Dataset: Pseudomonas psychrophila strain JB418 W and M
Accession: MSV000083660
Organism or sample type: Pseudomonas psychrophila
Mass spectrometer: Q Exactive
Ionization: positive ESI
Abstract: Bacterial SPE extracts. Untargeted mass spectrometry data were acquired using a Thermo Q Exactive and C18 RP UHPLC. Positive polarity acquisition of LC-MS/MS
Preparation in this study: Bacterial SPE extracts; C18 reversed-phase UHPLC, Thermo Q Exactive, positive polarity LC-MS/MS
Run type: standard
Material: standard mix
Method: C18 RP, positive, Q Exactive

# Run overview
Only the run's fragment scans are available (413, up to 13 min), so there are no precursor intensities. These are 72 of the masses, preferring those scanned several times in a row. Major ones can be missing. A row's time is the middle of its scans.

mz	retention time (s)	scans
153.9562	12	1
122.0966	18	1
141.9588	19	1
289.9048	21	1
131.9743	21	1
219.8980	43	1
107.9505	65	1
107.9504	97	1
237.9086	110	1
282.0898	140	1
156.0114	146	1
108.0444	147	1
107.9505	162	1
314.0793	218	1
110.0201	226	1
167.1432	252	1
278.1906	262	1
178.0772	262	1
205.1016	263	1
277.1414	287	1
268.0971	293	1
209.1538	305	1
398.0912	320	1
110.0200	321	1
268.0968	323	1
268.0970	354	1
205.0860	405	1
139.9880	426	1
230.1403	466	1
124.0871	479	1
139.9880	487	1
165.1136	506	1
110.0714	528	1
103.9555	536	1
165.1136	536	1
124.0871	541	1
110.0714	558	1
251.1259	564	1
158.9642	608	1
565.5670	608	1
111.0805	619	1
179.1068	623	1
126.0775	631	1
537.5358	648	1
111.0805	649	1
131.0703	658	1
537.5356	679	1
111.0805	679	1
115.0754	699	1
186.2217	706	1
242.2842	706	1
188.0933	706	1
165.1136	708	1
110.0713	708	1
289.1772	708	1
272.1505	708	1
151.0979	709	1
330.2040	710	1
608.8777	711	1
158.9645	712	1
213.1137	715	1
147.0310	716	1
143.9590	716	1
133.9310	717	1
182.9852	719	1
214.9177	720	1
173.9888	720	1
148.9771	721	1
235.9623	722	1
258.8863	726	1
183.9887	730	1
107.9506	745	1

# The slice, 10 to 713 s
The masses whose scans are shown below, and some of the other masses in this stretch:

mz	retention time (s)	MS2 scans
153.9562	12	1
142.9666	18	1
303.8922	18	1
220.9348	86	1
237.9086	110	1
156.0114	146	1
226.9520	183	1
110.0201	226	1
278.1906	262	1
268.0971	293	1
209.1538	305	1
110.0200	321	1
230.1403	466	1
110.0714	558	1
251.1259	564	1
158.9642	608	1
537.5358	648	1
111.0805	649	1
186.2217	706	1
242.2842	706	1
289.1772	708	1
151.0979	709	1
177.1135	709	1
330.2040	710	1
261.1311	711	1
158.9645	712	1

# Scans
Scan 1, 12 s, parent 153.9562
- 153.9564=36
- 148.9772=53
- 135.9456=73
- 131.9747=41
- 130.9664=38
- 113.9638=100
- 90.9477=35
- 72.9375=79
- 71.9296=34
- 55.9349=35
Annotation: Reads as inorganic or metal-containing ion. Confidence 0.80.

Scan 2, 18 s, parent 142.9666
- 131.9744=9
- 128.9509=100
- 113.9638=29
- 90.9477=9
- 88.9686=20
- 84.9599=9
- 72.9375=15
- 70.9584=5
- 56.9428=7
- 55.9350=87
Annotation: Reads as inorganic or metal-containing ion. Confidence 0.80.

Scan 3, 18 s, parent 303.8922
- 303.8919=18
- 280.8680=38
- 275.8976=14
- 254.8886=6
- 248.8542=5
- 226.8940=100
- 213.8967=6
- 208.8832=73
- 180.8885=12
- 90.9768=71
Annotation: Reads as inorganic or metal-containing ion. Confidence 0.80.

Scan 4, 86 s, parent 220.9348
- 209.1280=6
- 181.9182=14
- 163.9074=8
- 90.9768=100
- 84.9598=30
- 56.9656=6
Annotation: Reads as inorganic or metal-containing ion. Confidence 0.80.

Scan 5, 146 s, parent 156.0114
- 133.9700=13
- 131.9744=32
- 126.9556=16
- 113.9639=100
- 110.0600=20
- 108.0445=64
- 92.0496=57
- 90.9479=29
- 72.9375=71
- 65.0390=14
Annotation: Likely formula C6H5NO2S ([M+H]+, ion C6H6NO2S+). Confidence 0.84.
Assigned peaks:
65.0390 C5H5+
92.0496 C6H6N+
108.0445 C6H6NO+
113.9639 C3NO2S+

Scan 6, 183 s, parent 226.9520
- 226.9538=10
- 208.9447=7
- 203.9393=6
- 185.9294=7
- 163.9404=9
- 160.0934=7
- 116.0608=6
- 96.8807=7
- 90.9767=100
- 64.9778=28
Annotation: Reads as salt cluster ion. Confidence 0.65.

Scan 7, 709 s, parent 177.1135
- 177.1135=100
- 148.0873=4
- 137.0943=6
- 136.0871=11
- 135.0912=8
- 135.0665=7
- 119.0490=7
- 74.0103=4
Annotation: Tentative composition C9H13N4+. Confidence 0.86.
Assigned peaks:
135.0665 C6H7N4+
135.0912 C8H11N2+
136.0871 C7H10N3+
137.0943 C7H11N3+•
148.0873 C8H10N3+
177.1135 precursor

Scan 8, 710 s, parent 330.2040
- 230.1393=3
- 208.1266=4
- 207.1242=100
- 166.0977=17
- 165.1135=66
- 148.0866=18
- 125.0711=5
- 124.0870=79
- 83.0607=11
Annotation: Tentative composition C16H24N7O+. Another ion of the same compound would help confirm this. Confidence 0.80.
Assigned peaks:
83.0607 C4H7N2+
124.0870 C6H10N3+
125.0711 C6H9N2O+
148.0866 C8H10N3+
165.1135 C8H13N4+
166.0977 C8H12N3O+
207.1242 C10H15N4O+

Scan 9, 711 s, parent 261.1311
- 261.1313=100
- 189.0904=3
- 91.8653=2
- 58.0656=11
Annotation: Tentative composition C10H22NaO6+. Another ion of the same compound would help confirm this.

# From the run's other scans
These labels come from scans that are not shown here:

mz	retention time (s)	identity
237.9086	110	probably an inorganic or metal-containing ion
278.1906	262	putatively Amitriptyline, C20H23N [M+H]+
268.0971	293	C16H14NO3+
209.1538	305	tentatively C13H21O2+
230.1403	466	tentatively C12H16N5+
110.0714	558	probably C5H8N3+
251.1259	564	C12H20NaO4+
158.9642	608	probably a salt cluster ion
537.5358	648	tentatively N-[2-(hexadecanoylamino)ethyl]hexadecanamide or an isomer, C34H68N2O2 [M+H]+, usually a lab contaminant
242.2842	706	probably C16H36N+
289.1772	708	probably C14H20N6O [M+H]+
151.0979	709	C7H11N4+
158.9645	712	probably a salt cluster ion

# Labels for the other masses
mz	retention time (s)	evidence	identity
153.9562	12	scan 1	probably an inorganic or metal-containing ion
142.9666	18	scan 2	probably an inorganic or metal-containing ion
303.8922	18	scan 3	probably an inorganic or metal-containing ion
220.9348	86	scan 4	probably an inorganic or metal-containing ion
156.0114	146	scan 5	probably C6H5NO2S [M+H]+
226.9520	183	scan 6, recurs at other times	probably a salt cluster ion (perhaps background, or a peak's tail)
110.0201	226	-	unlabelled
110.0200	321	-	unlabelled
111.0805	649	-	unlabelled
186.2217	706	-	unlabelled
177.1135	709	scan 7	tentatively C9H13N4+
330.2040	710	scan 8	tentatively C16H24N7O+
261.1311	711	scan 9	tentatively C10H22NaO6+